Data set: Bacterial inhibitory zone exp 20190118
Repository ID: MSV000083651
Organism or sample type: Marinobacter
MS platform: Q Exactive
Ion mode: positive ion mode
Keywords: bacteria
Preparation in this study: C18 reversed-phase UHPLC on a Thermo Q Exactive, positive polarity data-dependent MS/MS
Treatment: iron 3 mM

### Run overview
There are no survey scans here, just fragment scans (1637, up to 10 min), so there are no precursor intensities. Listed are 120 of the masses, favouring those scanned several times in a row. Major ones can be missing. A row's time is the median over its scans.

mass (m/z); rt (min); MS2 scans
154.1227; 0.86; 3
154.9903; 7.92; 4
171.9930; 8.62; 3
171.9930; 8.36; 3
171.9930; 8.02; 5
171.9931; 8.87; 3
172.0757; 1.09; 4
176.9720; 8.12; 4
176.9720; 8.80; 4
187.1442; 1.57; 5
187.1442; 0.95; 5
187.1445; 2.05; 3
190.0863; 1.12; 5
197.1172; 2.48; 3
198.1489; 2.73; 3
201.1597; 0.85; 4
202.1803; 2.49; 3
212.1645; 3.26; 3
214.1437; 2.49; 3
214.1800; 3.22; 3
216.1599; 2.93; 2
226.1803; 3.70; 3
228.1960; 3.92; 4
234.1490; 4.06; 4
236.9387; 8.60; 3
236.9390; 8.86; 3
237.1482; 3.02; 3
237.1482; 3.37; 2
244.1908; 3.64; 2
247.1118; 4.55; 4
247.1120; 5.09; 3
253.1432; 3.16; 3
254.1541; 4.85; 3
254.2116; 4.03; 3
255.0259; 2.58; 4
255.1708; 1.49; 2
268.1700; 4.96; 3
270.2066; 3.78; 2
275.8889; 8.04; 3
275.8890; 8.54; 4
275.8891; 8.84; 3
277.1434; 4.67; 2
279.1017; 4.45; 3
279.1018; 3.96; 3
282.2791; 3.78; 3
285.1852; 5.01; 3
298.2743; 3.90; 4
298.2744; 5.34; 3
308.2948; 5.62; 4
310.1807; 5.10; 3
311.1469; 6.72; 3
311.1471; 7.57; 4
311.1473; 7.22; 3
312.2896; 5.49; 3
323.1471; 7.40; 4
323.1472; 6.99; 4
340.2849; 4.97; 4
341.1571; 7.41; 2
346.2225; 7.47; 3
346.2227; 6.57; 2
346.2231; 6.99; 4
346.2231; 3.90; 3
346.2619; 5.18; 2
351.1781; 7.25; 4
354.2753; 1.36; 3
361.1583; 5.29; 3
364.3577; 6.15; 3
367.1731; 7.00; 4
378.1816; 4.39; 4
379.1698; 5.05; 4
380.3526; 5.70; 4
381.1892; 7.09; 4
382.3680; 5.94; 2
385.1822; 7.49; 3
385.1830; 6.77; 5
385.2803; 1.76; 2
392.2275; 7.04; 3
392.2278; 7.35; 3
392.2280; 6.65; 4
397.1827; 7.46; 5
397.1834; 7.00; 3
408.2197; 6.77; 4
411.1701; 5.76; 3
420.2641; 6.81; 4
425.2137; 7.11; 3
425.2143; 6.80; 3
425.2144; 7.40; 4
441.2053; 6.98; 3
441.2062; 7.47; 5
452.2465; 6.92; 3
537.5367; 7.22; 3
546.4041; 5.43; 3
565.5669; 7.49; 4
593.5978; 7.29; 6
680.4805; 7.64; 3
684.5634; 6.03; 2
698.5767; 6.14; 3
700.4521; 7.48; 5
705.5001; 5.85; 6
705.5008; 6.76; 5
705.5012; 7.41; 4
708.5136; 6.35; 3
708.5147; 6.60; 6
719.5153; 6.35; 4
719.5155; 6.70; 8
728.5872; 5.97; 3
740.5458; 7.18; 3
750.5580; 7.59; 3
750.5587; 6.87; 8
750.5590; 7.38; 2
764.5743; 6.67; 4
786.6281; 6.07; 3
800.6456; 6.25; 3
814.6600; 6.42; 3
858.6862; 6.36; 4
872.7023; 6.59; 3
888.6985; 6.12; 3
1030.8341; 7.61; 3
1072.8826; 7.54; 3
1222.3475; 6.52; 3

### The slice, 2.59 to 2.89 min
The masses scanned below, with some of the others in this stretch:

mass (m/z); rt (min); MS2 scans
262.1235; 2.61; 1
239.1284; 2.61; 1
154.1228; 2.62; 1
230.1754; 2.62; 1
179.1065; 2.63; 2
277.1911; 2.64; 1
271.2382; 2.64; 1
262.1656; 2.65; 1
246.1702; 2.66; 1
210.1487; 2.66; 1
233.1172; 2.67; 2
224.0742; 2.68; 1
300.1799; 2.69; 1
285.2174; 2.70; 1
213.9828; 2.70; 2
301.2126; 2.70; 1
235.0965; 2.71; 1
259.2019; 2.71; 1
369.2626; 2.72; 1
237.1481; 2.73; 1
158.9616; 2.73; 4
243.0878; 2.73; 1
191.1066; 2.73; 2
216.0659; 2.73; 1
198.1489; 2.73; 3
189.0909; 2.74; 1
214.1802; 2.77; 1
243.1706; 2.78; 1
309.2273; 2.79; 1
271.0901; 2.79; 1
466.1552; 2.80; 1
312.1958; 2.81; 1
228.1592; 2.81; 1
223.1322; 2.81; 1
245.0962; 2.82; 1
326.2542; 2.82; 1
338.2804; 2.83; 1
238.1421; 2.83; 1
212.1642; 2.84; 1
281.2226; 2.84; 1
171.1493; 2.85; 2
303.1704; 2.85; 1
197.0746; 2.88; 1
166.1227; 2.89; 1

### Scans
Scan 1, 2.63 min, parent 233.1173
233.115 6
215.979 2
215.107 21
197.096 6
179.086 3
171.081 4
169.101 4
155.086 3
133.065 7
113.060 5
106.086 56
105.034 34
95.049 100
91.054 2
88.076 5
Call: Likely formula C14H16O3 ([M+H]+, ion C14H17O3+).
Annotated peaks:
m/z 95.049 C6H7O+
m/z 105.034 C7H5O+
m/z 113.060 C6H9O2+
m/z 133.065 C9H9O+
m/z 171.081 C12H11O+
m/z 197.096 C14H13O+
m/z 215.107 C14H15O2+
m/z 233.115 C14H17O3+ precursor

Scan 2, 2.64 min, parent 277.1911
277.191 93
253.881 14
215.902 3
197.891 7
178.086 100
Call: Best ion formula, uncertain: C16H25N2O2+.
Annotated peaks:
m/z 178.086 C10H12NO2+
m/z 277.191 C16H25N2O2+ precursor

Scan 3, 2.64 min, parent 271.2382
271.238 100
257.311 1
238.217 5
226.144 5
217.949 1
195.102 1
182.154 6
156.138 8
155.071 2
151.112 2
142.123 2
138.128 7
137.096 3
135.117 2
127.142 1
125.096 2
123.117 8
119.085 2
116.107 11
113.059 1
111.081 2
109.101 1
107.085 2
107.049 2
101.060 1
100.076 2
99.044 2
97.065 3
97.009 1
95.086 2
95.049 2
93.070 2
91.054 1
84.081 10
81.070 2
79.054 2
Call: Best ion formula, uncertain: C15H31N2O2+. This spectrum alone may not be enough to confirm it.
Annotated peaks:
m/z 79.054 C6H7+
m/z 81.070 C6H9+
m/z 84.081 C5H10N+
m/z 91.054 C7H7+
m/z 93.070 C7H9+
m/z 95.049 C6H7O+
m/z 95.086 C7H11+
m/z 97.065 C6H9O+
m/z 99.044 C5H7O2+
m/z 100.076 C5H10NO+
m/z 101.060 C5H9O2+
m/z 107.049 C7H7O+
m/z 107.085 C8H11+
m/z 109.101 C8H13+
m/z 111.081 C7H11O+
m/z 113.059 C6H9O2+
m/z 116.107 C6H14NO+
m/z 119.085 C9H11+
m/z 123.117 C9H15+
m/z 125.096 C8H13O+
m/z 135.117 C10H15+
m/z 137.096 C9H13O+
m/z 138.128 C9H16N+
m/z 142.123 C8H16NO+
m/z 156.138 C9H18NO+
m/z 182.154 C11H20NO+
m/z 271.238 C15H31N2O2+ precursor
Ranked candidates for C15H30N2O2 [M+H]+:
CCCCCCCC(=O)NCCCCCNC(C)=O (in silico): 13%
something else: 87%

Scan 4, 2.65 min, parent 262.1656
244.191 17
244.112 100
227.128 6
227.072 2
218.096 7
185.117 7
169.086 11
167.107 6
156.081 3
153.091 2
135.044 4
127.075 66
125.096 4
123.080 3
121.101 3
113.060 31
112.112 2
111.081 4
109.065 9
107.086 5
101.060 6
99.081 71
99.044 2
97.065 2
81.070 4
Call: Likely formula C12H20O5 ([M+NH4]+, ion C12H24NO5+).
Annotated peaks:
m/z 99.081 C6H11O+
m/z 101.060 C5H9O2+
m/z 107.086 C8H11+
m/z 109.065 C7H9O+
m/z 111.081 C7H11O+
m/z 113.060 C6H9O2+
m/z 127.075 C7H11O2+
m/z 135.044 C8H7O2+
m/z 167.107 C10H15O2+
m/z 169.086 C9H13O3+
m/z 185.117 C10H17O3+
m/z 227.128 C12H19O4+

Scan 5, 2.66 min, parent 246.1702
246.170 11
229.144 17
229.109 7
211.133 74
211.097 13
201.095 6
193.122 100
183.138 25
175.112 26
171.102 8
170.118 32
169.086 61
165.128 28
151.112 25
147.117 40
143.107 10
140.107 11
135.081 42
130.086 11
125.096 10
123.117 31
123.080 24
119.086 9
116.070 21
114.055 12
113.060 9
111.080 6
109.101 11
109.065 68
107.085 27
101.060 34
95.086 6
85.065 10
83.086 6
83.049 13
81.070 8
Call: Composition C12H24NO4+; not identified further.
Annotated peaks:
m/z 81.070 C6H9+
m/z 83.049 C5H7O+
m/z 83.086 C6H11+
m/z 85.065 C5H9O+
m/z 95.086 C7H11+
m/z 101.060 C5H9O2+
m/z 107.085 C8H11+
m/z 109.065 C7H9O+
m/z 109.101 C8H13+
m/z 111.080 C7H11O+
m/z 113.060 C6H9O2+
m/z 119.086 C9H11+
m/z 123.117 C9H15+
m/z 125.096 C8H13O+
m/z 135.081 C9H11O+
m/z 143.107 C8H15O2+
m/z 147.117 C11H15+
m/z 151.112 C10H15O+
m/z 165.128 C11H17O+
m/z 169.086 C9H13O3+
m/z 170.118 C9H16NO2+
m/z 171.102 C9H15O3+
m/z 175.112 C12H15O+
m/z 183.138 C11H19O2+
m/z 193.122 C12H17O2+
m/z 211.133 C12H19O3+
m/z 229.144 C12H21O4+
m/z 246.170 C12H24NO4+ precursor

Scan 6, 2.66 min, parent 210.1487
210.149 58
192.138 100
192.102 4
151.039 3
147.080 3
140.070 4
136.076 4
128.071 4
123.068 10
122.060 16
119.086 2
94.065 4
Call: Best ion formula, uncertain: C12H20NO2+.
Annotated peaks:
m/z 94.065 C6H8N+
m/z 122.060 C7H8NO+
m/z 192.138 C12H18NO+
m/z 210.149 C12H20NO2+ precursor

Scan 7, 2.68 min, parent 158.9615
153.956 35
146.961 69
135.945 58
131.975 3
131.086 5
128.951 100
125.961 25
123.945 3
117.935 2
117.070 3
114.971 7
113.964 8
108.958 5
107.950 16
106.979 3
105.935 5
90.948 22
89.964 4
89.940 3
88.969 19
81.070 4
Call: Reads as salt cluster ion.

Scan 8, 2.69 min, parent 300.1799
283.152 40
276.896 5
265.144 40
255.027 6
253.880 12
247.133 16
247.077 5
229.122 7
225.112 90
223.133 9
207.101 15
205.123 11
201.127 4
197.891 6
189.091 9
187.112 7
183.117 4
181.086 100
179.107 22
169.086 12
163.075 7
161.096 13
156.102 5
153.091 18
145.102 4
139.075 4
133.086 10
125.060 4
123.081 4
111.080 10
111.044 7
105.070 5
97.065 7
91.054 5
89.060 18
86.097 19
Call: Likely formula C15H22O5 ([M+NH4]+, ion C15H26NO5+).
Annotated peaks:
m/z 89.060 C4H9O2+
m/z 91.054 C7H7+
m/z 97.065 C6H9O+
m/z 105.070 C8H9+
m/z 111.044 C6H7O2+
m/z 111.080 C7H11O+
m/z 125.060 C7H9O2+
m/z 133.086 C6H13O3+
m/z 139.075 C8H11O2+
m/z 145.102 C11H13+
m/z 153.091 C9H13O2+
m/z 156.102 C8H14NO2+
m/z 161.096 C11H13O+
m/z 163.075 C10H11O2+
m/z 169.086 C9H13O3+
m/z 179.107 C11H15O2+
m/z 181.086 C10H13O3+
m/z 183.117 C14H15+
m/z 187.112 C13H15O+
m/z 189.091 C12H13O2+
m/z 201.127 C14H17O+
m/z 205.123 C13H17O2+
m/z 207.101 C12H15O3+
m/z 223.133 C13H19O3+
m/z 225.112 C12H17O4+
m/z 229.122 C15H17O2+
m/z 247.133 C15H19O3+
m/z 265.144 C15H21O4+

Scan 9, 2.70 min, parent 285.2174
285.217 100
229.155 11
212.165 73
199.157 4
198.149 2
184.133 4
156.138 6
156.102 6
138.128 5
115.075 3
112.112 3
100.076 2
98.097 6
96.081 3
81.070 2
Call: Best ion formula, uncertain: C15H29N2O3+.
Annotated peaks:
m/z 98.097 C6H12N+
m/z 112.112 C7H14N+
m/z 115.075 C6H11O2+
m/z 138.128 C9H16N+
m/z 156.102 C8H14NO2+
m/z 156.138 C9H18NO+
m/z 184.133 C10H18NO2+
m/z 212.165 C12H22NO2+
m/z 229.155 C11H21N2O3+
m/z 285.217 C15H29N2O3+ precursor

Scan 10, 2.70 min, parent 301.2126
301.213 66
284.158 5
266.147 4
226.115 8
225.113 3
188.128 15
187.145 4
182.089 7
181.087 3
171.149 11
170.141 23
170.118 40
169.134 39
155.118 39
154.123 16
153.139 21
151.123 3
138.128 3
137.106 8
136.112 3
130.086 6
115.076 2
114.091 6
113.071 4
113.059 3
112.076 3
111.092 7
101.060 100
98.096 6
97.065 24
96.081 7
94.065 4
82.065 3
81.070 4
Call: Fragments with one fitting formula: 153.139 C9H17N2+, 111.092 C6H11N2+, 98.096 C6H12N+, 96.081 C6H10N+. Ranked ion formulas (unconfirmed): C15H29N2O4+, score 0.33.

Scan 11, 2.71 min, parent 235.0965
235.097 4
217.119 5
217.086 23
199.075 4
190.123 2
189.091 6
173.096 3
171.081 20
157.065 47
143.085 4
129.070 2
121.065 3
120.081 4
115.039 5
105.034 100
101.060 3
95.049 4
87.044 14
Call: Likely formula C13H14O4 ([M+H]+, ion C13H15O4+).
Annotated peaks:
m/z 87.044 C4H7O2+
m/z 95.049 C6H7O+
m/z 105.034 C7H5O+
m/z 115.039 C5H7O3+
m/z 143.085 C11H11+
m/z 157.065 C11H9O+
m/z 171.081 C12H11O+
m/z 189.091 C12H13O2+
m/z 199.075 C13H11O2+
m/z 217.086 C13H13O3+
m/z 235.097 C13H15O4+ precursor
Ranked candidates for C13H14O4 [M+H]+:
5,7-dioxo-7-phenylheptanoic acid, O=C(O)CCCC(=O)CC(=O)c1ccccc1: 10%
5-[(1R)-1-hydroxy-3-oxo-3-phenylpropyl]oxolan-2-one, O=C1CCC(C(O)CC(=O)c2ccccc2)O1: 5%
something else: 85%

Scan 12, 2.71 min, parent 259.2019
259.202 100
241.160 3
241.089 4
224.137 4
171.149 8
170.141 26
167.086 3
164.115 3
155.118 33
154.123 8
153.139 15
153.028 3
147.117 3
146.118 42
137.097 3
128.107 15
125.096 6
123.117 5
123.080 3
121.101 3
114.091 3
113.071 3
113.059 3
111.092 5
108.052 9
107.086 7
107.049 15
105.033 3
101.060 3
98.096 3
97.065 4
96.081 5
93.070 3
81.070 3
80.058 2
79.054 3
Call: Best ion formula, uncertain: C13H27N2O3+.
Annotated peaks:
m/z 79.054 C6H7+
m/z 81.070 C6H9+
m/z 93.070 C7H9+
m/z 96.081 C6H10N+
m/z 97.065 C6H9O+
m/z 98.096 C6H12N+
m/z 101.060 C5H9O2+
m/z 105.033 C7H5O+
m/z 107.049 C7H7O+
m/z 107.086 C8H11+
m/z 111.092 C6H11N2+
m/z 113.059 C6H9O2+
m/z 113.071 C5H9N2O+
m/z 114.091 C6H12NO+
m/z 121.101 C9H13+
m/z 123.117 C9H15+
m/z 125.096 C8H13O+
m/z 128.107 C7H14NO+
m/z 137.097 C9H13O+
m/z 146.118 C7H16NO2+
m/z 147.117 C11H15+
m/z 153.139 C9H17N2+
m/z 154.123 C9H16NO+
m/z 155.118 C8H15N2O+
m/z 171.149 C9H19N2O+
m/z 259.202 C13H27N2O3+ precursor

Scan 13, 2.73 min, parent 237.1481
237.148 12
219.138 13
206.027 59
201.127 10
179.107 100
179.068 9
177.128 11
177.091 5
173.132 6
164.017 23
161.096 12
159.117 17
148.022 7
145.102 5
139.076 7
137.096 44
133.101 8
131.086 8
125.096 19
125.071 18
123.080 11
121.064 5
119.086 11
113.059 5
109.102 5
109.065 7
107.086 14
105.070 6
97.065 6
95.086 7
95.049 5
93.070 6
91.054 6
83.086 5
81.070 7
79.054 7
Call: Likely formula C14H20O3 ([M+H]+, ion C14H21O3+).
Annotated peaks:
m/z 79.054 C6H7+
m/z 81.070 C6H9+
m/z 83.086 C6H11+
m/z 91.054 C7H7+
m/z 93.070 C7H9+
m/z 95.049 C6H7O+
m/z 95.086 C7H11+
m/z 97.065 C6H9O+
m/z 105.070 C8H9+
m/z 107.086 C8H11+
m/z 109.065 C7H9O+
m/z 109.102 C8H13+
m/z 113.059 C6H9O2+
m/z 119.086 C9H11+
m/z 121.064 C8H9O+
m/z 125.096 C8H13O+
m/z 131.086 C10H11+
m/z 133.101 C10H13+
m/z 137.096 C9H13O+
m/z 139.076 C8H11O2+
m/z 145.102 C11H13+
m/z 159.117 C12H15+
m/z 161.096 C11H13O+
m/z 173.132 C13H17+
m/z 177.091 C11H13O2+
m/z 177.128 C12H17O+
m/z 179.107 C11H15O2+
m/z 201.127 C14H17O+
m/z 219.138 C14H19O2+
m/z 237.148 C14H21O3+ precursor
Ranked candidates for C14H20O3 [M+H]+:
CC(=O)C=C(C)C12OOC(C=C1C)CC2(C)C: 22%
CC(=O)C=C(C)C12OC1(C)C1OC1CC2(C)C: 7%
CC(=O)C=CC12OC1(C)C1(CCC2(C)C)CO1: 5%
something else: 66%

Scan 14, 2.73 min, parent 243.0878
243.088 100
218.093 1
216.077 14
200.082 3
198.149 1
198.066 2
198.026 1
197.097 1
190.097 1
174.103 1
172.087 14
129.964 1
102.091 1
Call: C12H10N4O2, seen as [M+H]+. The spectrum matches lumichrome, c1c(C)c(C)cc2nc3c(O)nc(O)nc3nc12 (MSI level 2).
Annotated peaks:
m/z 172.087 C10H10N3+
m/z 198.066 C11H8N3O+
m/z 200.082 C11H10N3O+
m/z 216.077 C11H10N3O2+
m/z 243.088 C12H11N4O2+ precursor

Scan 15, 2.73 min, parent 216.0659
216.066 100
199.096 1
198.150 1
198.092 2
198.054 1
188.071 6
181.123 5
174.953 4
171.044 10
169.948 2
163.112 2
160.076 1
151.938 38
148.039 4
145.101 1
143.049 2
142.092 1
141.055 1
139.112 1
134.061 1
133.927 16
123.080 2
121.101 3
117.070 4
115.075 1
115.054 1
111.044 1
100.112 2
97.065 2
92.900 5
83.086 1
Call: Best ion formula, uncertain: C12H10NO3+. This spectrum alone may not be enough to confirm it.

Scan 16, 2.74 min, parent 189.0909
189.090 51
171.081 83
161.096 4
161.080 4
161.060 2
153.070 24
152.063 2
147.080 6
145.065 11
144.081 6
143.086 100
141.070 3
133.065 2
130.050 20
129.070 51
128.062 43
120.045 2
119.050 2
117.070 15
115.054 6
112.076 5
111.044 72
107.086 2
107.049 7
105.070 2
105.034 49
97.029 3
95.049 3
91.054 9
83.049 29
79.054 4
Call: Composition C12H13O2+; not identified further.
Annotated peaks:
m/z 79.054 C6H7+
m/z 83.049 C5H7O+
m/z 91.054 C7H7+
m/z 105.034 C7H5O+
m/z 107.049 C7H7O+
m/z 111.044 C6H7O2+
m/z 115.054 C9H7+
m/z 117.070 C9H9+
m/z 128.062 C10H8+•
m/z 129.070 C10H9+
m/z 143.086 C11H11+
m/z 145.065 C10H9O+
m/z 147.080 C10H11O+
m/z 153.070 C12H9+
m/z 171.081 C12H11O+
m/z 189.090 C12H13O2+ precursor

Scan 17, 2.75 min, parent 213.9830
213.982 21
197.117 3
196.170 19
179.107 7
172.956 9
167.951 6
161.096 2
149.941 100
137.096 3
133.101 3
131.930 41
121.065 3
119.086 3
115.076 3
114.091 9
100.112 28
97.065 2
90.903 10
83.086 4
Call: Reads as inorganic or metal-containing ion.

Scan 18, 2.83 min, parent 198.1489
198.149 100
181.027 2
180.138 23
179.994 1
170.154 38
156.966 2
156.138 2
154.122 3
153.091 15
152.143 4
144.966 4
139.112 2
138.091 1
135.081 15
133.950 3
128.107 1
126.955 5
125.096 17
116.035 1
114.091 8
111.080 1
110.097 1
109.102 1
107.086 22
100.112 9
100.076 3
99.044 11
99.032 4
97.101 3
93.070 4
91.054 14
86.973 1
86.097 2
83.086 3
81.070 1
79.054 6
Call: Composition C11H20NO2+; not identified further.
Annotated peaks:
m/z 79.054 C6H7+
m/z 83.086 C6H11+
m/z 86.097 C5H12N+
m/z 91.054 C7H7+
m/z 93.070 C7H9+
m/z 97.101 C7H13+
m/z 99.044 C5H7O2+
m/z 100.076 C5H10NO+
m/z 100.112 C6H14N+
m/z 107.086 C8H11+
m/z 114.091 C6H12NO+
m/z 125.096 C8H13O+
m/z 135.081 C9H11O+
m/z 139.112 C9H15O+
m/z 152.143 C10H18N+
m/z 153.091 C9H13O2+
m/z 154.122 C9H16NO+
m/z 156.138 C9H18NO+
m/z 170.154 C10H20NO+
m/z 180.138 C11H18NO+
m/z 198.149 C11H20NO2+ precursor

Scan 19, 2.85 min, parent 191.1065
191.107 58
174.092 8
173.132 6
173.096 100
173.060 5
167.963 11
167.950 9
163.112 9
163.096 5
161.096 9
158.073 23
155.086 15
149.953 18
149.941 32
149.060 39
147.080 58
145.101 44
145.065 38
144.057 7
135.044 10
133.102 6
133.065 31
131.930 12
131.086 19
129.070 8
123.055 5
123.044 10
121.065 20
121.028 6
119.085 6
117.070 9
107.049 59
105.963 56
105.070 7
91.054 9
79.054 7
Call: Composition C12H15O2+; not identified further.
Annotated peaks:
m/z 79.054 C6H7+
m/z 91.054 C7H7+
m/z 105.070 C8H9+
m/z 107.049 C7H7O+
m/z 117.070 C9H9+
m/z 119.085 C9H11+
m/z 121.028 C7H5O2+
m/z 121.065 C8H9O+
m/z 123.044 C7H7O2+
m/z 129.070 C10H9+
m/z 131.086 C10H11+
m/z 133.065 C9H9O+
m/z 133.102 C10H13+
m/z 135.044 C8H7O2+
m/z 145.065 C10H9O+
m/z 145.101 C11H13+
m/z 147.080 C10H11O+
m/z 149.060 C9H9O2+
m/z 155.086 C12H11+
m/z 158.073 C11H10O+•
m/z 161.096 C11H13O+
m/z 163.112 C11H15O+
m/z 173.096 C12H13O+
m/z 191.107 C12H15O2+ precursor

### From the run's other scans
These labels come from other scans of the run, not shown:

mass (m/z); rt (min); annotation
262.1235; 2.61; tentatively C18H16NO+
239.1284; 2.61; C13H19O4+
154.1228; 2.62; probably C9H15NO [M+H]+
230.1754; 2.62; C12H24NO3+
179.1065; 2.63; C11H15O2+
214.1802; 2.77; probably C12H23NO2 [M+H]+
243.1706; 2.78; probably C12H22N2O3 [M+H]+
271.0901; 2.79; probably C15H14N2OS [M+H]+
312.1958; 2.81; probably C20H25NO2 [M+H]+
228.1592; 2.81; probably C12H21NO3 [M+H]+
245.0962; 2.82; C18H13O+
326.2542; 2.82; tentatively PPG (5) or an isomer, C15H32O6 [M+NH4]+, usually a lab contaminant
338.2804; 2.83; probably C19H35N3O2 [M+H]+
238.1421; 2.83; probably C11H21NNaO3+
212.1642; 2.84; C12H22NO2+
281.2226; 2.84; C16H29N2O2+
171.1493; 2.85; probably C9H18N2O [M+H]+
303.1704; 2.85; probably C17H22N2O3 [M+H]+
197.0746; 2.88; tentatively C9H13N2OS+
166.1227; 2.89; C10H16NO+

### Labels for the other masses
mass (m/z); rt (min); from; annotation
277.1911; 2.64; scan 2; tentatively C16H25N2O2+
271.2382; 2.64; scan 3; tentatively C15H31N2O2+
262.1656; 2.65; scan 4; probably C12H20O5 [M+NH4]+
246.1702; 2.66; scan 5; C12H24NO4+
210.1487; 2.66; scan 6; tentatively C12H20NO2+
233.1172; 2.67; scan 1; probably C14H16O3 [M+H]+
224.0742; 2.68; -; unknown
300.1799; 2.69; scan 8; probably C15H22O5 [M+NH4]+
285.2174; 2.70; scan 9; tentatively C15H29N2O3+
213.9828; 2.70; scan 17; probably an inorganic or metal-containing ion
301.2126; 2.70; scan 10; unknown
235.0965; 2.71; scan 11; probably C13H14O4 [M+H]+
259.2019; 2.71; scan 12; tentatively C13H27N2O3+
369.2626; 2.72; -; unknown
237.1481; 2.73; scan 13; probably C14H20O3 [M+H]+
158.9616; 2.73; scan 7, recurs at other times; probably a salt cluster ion (perhaps background, or a peak's tail)
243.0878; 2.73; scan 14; putatively lumichrome, C12H10N4O2 [M+H]+
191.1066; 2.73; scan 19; C12H15O2+
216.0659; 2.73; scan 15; tentatively C12H10NO3+
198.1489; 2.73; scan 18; C11H20NO2+
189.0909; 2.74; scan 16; C12H13O2+
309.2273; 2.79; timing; probably [M+H]+ of the molecule that gives 326.2542 (tentatively PPG (5) or an isomer), usually a lab contaminant
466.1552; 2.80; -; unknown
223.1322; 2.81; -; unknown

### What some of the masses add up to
- At 2.82 min, 2 masses probably come from one molecule, tentatively PPG (5) or an isomer (C15H32O6), usually a lab contaminant: 326.2542 [M+NH4]+ and 309.2273 [M+H]+.